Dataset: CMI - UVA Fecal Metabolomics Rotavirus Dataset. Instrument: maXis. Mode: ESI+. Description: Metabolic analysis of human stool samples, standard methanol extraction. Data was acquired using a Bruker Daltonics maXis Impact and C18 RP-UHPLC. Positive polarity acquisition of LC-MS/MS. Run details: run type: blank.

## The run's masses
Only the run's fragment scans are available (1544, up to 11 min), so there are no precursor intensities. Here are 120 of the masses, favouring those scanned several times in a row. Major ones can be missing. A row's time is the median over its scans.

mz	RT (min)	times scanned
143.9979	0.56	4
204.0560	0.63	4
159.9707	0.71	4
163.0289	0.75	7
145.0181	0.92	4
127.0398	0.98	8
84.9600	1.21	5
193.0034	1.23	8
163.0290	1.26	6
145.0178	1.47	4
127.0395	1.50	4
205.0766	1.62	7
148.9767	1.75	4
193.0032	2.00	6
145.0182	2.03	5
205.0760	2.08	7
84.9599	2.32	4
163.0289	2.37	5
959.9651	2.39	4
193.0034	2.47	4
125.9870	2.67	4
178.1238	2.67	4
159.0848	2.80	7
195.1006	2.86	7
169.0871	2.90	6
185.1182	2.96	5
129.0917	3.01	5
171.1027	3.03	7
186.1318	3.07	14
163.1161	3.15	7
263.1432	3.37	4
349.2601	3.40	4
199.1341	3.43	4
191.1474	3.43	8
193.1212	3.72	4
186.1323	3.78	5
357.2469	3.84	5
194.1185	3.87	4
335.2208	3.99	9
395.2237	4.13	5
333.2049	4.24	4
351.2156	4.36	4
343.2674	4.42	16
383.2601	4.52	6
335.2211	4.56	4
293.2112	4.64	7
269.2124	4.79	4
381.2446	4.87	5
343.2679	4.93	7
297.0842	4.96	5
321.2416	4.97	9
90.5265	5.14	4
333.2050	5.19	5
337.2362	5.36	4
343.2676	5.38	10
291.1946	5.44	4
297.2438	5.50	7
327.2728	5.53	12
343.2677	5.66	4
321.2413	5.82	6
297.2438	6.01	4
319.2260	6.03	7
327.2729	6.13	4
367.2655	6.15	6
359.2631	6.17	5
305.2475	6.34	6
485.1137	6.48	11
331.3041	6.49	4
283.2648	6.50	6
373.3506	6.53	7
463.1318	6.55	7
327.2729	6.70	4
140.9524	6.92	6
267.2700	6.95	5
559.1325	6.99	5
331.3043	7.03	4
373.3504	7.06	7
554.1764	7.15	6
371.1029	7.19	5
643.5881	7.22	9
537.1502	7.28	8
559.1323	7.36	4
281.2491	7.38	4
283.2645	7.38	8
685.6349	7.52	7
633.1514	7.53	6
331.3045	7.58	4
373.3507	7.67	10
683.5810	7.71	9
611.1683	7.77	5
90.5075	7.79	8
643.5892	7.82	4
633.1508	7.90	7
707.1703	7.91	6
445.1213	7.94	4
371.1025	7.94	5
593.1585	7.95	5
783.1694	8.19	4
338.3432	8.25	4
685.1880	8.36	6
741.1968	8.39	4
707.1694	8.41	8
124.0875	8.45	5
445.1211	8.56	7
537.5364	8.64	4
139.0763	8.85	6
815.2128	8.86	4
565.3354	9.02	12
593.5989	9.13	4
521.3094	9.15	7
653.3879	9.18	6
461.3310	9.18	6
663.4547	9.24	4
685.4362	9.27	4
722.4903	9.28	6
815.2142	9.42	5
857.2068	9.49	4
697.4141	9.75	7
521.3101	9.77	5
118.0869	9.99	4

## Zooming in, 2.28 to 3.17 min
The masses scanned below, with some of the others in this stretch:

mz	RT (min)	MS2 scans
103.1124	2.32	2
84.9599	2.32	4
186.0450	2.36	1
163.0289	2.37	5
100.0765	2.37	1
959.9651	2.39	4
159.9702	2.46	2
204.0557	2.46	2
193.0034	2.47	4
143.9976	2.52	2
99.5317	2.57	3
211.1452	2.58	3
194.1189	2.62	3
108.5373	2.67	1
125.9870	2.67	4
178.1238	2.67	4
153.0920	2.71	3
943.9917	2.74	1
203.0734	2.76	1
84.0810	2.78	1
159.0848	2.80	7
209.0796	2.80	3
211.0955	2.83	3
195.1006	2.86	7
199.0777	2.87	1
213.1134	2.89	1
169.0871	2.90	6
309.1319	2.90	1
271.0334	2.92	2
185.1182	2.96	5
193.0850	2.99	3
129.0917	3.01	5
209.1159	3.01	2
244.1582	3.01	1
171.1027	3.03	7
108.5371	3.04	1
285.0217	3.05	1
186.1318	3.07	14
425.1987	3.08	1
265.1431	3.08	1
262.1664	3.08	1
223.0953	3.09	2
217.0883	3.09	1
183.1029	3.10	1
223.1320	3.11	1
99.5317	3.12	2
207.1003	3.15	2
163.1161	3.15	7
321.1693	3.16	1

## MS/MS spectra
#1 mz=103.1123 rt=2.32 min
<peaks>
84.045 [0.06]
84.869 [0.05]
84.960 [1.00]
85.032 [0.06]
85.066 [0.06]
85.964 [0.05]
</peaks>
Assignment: C6H15O+; most likely C6H14O as [M+H]+. No structure assigned. Much of the strong signal is not assigned to this ion.

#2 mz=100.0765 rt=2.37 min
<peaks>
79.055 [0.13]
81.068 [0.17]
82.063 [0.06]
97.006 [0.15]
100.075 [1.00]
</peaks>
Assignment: Tentative composition C5H10NO+. Possibly formed in the source.

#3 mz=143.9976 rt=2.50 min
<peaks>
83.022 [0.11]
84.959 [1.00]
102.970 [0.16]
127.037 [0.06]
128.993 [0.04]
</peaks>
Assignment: Likely inorganic or metal-containing ion. (p = 0.80)

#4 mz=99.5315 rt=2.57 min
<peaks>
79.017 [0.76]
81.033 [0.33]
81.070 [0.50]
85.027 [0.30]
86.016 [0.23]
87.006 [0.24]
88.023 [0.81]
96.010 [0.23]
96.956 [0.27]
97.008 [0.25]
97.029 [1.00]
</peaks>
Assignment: Not annotated.

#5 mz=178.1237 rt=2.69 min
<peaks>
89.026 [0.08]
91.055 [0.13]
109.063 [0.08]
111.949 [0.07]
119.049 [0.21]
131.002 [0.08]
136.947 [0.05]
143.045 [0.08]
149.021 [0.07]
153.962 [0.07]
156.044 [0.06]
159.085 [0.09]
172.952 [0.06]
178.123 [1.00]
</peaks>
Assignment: C11H16NO+; most likely C11H15NO as [M+H]+. No structure assigned.

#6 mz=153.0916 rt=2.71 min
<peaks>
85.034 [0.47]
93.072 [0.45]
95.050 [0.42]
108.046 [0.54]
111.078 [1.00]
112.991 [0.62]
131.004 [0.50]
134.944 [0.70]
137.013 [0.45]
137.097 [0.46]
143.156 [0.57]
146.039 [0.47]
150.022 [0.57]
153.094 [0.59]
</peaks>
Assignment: Tentative composition C9H13O2+. Much of the strong signal is not assigned to this ion.

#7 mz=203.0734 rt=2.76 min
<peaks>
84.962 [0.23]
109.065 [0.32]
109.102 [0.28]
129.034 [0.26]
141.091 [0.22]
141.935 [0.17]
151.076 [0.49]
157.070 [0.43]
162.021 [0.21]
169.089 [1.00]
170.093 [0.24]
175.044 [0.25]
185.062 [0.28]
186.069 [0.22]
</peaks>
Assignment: Precursor loses H2O to 185.062. Small ions: 109.102 C8H13+, 109.065 C7H9O+.

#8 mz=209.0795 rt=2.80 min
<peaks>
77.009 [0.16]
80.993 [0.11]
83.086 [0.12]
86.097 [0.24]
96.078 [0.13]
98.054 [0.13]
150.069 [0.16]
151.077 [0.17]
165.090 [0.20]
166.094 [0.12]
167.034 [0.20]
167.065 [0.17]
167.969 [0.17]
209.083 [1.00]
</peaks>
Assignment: Precursor loses C3H6 to 167.034, CO2 to 165.090. Small ions: 83.086 C6H11+.

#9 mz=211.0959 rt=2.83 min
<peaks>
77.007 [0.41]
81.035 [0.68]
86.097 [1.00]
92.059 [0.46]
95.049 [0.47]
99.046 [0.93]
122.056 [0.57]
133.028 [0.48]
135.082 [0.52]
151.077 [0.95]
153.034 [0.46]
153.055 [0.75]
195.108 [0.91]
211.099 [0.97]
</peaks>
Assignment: Small ions: 81.035 C5H5O+.

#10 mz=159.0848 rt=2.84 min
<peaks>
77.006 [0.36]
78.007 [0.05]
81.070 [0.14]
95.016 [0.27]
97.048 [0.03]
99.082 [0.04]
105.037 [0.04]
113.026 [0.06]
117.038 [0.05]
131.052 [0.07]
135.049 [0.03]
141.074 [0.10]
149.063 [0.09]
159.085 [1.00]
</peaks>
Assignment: Composition C8H15OS+; not identified further. (p = 0.94).
Assigned peaks:
  159.085 C8H15OS+ (precursor)
  141.074 C8H13S+ loss of H2O
  131.052 C6H11OS+ loss of C2H4
  117.038 C5H9OS+ loss of C3H6
  105.037 C4H9OS+ loss of C4H6
  81.070 C6H9+ loss of C2H6OS
  77.006 C2H5OS+ loss of C6H10

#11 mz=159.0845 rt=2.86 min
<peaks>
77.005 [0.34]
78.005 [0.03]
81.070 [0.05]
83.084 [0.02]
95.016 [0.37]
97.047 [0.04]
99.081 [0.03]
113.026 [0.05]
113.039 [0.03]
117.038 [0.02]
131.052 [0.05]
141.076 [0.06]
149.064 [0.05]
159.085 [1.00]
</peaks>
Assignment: Composition C8H15OS+; not identified further.

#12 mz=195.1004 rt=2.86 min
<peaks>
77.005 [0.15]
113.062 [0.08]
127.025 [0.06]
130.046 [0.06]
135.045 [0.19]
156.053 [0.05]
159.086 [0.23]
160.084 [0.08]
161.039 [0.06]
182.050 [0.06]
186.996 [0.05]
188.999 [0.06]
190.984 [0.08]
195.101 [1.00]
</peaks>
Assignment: No annotation.

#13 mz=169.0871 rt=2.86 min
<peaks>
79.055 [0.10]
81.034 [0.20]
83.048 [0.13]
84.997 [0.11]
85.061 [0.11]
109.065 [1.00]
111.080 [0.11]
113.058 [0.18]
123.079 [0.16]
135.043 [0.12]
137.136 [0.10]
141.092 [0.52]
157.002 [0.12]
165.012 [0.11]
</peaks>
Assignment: C9H13O3+; most likely C9H12O3 as [M+H]+. No structure assigned.

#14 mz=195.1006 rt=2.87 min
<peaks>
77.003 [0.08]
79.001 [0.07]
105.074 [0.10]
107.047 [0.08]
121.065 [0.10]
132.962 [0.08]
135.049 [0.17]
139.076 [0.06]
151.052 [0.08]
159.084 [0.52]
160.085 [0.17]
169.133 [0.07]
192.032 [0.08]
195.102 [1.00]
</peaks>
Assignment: Small ions: 139.076 C8H11O2+.

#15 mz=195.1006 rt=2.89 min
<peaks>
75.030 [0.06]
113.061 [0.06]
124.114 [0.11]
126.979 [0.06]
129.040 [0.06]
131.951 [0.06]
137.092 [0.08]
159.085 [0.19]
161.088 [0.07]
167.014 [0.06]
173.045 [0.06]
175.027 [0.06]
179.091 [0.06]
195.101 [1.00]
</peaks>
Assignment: Unknown.

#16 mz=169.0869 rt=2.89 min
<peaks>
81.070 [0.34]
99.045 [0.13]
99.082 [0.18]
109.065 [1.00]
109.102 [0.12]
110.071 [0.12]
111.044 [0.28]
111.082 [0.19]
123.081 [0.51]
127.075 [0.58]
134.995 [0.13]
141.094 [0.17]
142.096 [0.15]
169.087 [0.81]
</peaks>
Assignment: C9H13O3+; most likely C9H12O3 as [M+H]+. No structure assigned. (p = 0.82).
Assigned peaks:
  169.087 C9H13O3+ (precursor)
  123.081 C8H11O+ loss of CH2O2
  111.044 C6H7O2+ loss of C3H6O
  109.065 C7H9O+ loss of C2H4O2
  99.045 C5H7O2+ loss of C4H6O
  81.070 C6H9+ loss of C3H4O3

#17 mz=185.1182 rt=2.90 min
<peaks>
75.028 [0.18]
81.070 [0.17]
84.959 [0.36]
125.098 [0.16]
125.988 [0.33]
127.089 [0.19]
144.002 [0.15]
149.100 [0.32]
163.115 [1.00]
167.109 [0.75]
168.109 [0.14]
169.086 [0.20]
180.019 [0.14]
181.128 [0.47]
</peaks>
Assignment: Tentative composition C10H17O3+. Much of the strong signal is not assigned to this ion.

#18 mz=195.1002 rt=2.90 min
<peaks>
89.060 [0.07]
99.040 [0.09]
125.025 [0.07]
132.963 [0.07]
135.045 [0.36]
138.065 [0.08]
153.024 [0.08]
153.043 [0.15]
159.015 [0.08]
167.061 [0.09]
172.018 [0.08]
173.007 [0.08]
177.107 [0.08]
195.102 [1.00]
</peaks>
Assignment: Small ions: 89.060 C4H9O2+.

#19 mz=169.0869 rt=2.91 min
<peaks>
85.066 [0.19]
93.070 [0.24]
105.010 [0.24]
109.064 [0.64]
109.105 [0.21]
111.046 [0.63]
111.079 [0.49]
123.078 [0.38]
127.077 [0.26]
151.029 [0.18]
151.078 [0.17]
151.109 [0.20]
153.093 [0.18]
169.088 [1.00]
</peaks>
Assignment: Precursor loses C2H2O to 127.077. Small ions: 93.070 C7H9+, 85.066 C5H9O+.

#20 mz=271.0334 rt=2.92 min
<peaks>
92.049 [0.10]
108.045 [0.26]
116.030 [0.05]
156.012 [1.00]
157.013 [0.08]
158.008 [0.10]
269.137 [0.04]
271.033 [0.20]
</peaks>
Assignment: Small ions: 108.045 C6H6NO+, 92.049 C6H6N+. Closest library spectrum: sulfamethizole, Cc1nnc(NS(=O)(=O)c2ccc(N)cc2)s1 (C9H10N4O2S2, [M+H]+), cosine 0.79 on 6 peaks; too weak to name it.

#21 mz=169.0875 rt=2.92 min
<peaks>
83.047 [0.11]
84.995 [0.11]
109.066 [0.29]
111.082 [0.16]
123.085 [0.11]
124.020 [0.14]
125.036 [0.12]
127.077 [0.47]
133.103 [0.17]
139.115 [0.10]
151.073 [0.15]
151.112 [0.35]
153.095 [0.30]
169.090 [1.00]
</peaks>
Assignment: Precursor loses C2H2O to 127.077, C2H4O2 to 109.066. Small ions: 111.082 C7H11O+.

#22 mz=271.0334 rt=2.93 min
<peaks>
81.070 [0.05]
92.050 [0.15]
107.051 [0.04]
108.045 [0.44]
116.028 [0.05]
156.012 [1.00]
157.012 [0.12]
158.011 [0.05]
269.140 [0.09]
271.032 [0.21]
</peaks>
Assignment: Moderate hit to sulfamethizole, Cc1nnc(NS(=O)(=O)c2ccc(N)cc2)s1; C9H10N4O2S2 as [M+H]+. The formula is firmer than the structure. Compound class: Benzene and substituted derivatives.
Assigned peaks:
  271.032 C9H11N4O2S2+ (precursor)
  158.011 C6H8NS2+
  156.012 C6H6NO2S+
  116.028 C3H6N3S+
  108.045 C6H6NO+
  92.050 C6H6N+

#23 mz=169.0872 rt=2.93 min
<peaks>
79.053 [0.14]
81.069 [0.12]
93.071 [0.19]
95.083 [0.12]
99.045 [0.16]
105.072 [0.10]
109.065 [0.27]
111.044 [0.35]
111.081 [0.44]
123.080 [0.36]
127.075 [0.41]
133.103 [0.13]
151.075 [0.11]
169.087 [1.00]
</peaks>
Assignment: Tentative composition C9H13O3+.

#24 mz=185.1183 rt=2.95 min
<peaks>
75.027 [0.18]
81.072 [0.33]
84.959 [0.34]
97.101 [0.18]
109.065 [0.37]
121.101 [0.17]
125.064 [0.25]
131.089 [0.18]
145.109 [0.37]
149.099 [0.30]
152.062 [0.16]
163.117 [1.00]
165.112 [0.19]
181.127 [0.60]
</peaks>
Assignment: Tentative composition C10H17O3+. Much of the strong signal is not assigned to this ion.

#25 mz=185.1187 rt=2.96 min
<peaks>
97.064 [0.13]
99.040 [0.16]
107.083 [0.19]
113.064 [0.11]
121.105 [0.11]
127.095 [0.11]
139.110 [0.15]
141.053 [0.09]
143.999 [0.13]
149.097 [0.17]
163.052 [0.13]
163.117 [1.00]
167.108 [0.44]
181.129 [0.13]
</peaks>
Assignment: Composition C10H17O3+; not identified further. A better scan would help confirm this. Much of the strong signal is not assigned to this ion.

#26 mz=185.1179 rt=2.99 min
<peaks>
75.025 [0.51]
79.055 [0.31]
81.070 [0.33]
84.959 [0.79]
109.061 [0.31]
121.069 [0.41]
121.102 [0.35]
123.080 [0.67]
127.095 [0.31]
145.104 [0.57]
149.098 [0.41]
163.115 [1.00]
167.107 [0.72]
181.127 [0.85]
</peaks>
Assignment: Composition C10H17O3+; not identified further. Much of the strong signal is not assigned to this ion.

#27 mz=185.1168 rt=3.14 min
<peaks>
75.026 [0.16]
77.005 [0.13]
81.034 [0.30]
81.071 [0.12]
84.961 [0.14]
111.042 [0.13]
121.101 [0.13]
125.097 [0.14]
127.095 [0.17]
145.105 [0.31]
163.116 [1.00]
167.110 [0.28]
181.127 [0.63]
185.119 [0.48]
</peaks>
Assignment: Tentative composition C10H17O3+. A better scan would help confirm this. Much of the strong signal is not assigned to this ion.

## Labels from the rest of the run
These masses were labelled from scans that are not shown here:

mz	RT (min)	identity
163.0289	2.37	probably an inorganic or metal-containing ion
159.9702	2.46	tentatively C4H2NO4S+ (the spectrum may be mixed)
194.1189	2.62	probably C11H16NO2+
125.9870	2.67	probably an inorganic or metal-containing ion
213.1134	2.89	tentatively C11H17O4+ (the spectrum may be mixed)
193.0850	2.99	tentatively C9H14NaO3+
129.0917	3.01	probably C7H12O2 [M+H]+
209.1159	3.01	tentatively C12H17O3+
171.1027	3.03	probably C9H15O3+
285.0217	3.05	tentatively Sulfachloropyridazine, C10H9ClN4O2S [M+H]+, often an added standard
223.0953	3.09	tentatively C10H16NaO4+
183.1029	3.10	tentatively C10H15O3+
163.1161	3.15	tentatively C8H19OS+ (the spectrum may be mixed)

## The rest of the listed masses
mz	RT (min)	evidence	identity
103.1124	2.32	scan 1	probably C6H14O [M+H]+ (the spectrum may be mixed)
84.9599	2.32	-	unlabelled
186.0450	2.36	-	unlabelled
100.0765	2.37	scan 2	tentatively C5H10NO+
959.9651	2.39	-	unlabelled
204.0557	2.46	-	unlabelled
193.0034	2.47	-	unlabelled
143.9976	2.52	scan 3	probably an inorganic or metal-containing ion
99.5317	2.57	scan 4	unlabelled
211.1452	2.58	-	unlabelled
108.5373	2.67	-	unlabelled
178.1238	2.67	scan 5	probably C11H15NO [M+H]+
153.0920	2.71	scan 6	tentatively C9H13O2+ (the spectrum may be mixed)
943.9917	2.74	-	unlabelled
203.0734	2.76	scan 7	unlabelled
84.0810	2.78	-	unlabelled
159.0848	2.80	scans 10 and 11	C8H15OS+
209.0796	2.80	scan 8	unlabelled
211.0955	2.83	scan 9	unlabelled
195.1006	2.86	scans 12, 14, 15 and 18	unlabelled
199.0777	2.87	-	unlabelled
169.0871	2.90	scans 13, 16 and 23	probably C9H12O3 [M+H]+
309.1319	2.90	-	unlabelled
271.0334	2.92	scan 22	tentatively sulfamethizole or an isomer, C9H10N4O2S2 [M+H]+, often an added standard
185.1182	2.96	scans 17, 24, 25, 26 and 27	tentatively C10H17O3+ (the spectrum may be mixed)
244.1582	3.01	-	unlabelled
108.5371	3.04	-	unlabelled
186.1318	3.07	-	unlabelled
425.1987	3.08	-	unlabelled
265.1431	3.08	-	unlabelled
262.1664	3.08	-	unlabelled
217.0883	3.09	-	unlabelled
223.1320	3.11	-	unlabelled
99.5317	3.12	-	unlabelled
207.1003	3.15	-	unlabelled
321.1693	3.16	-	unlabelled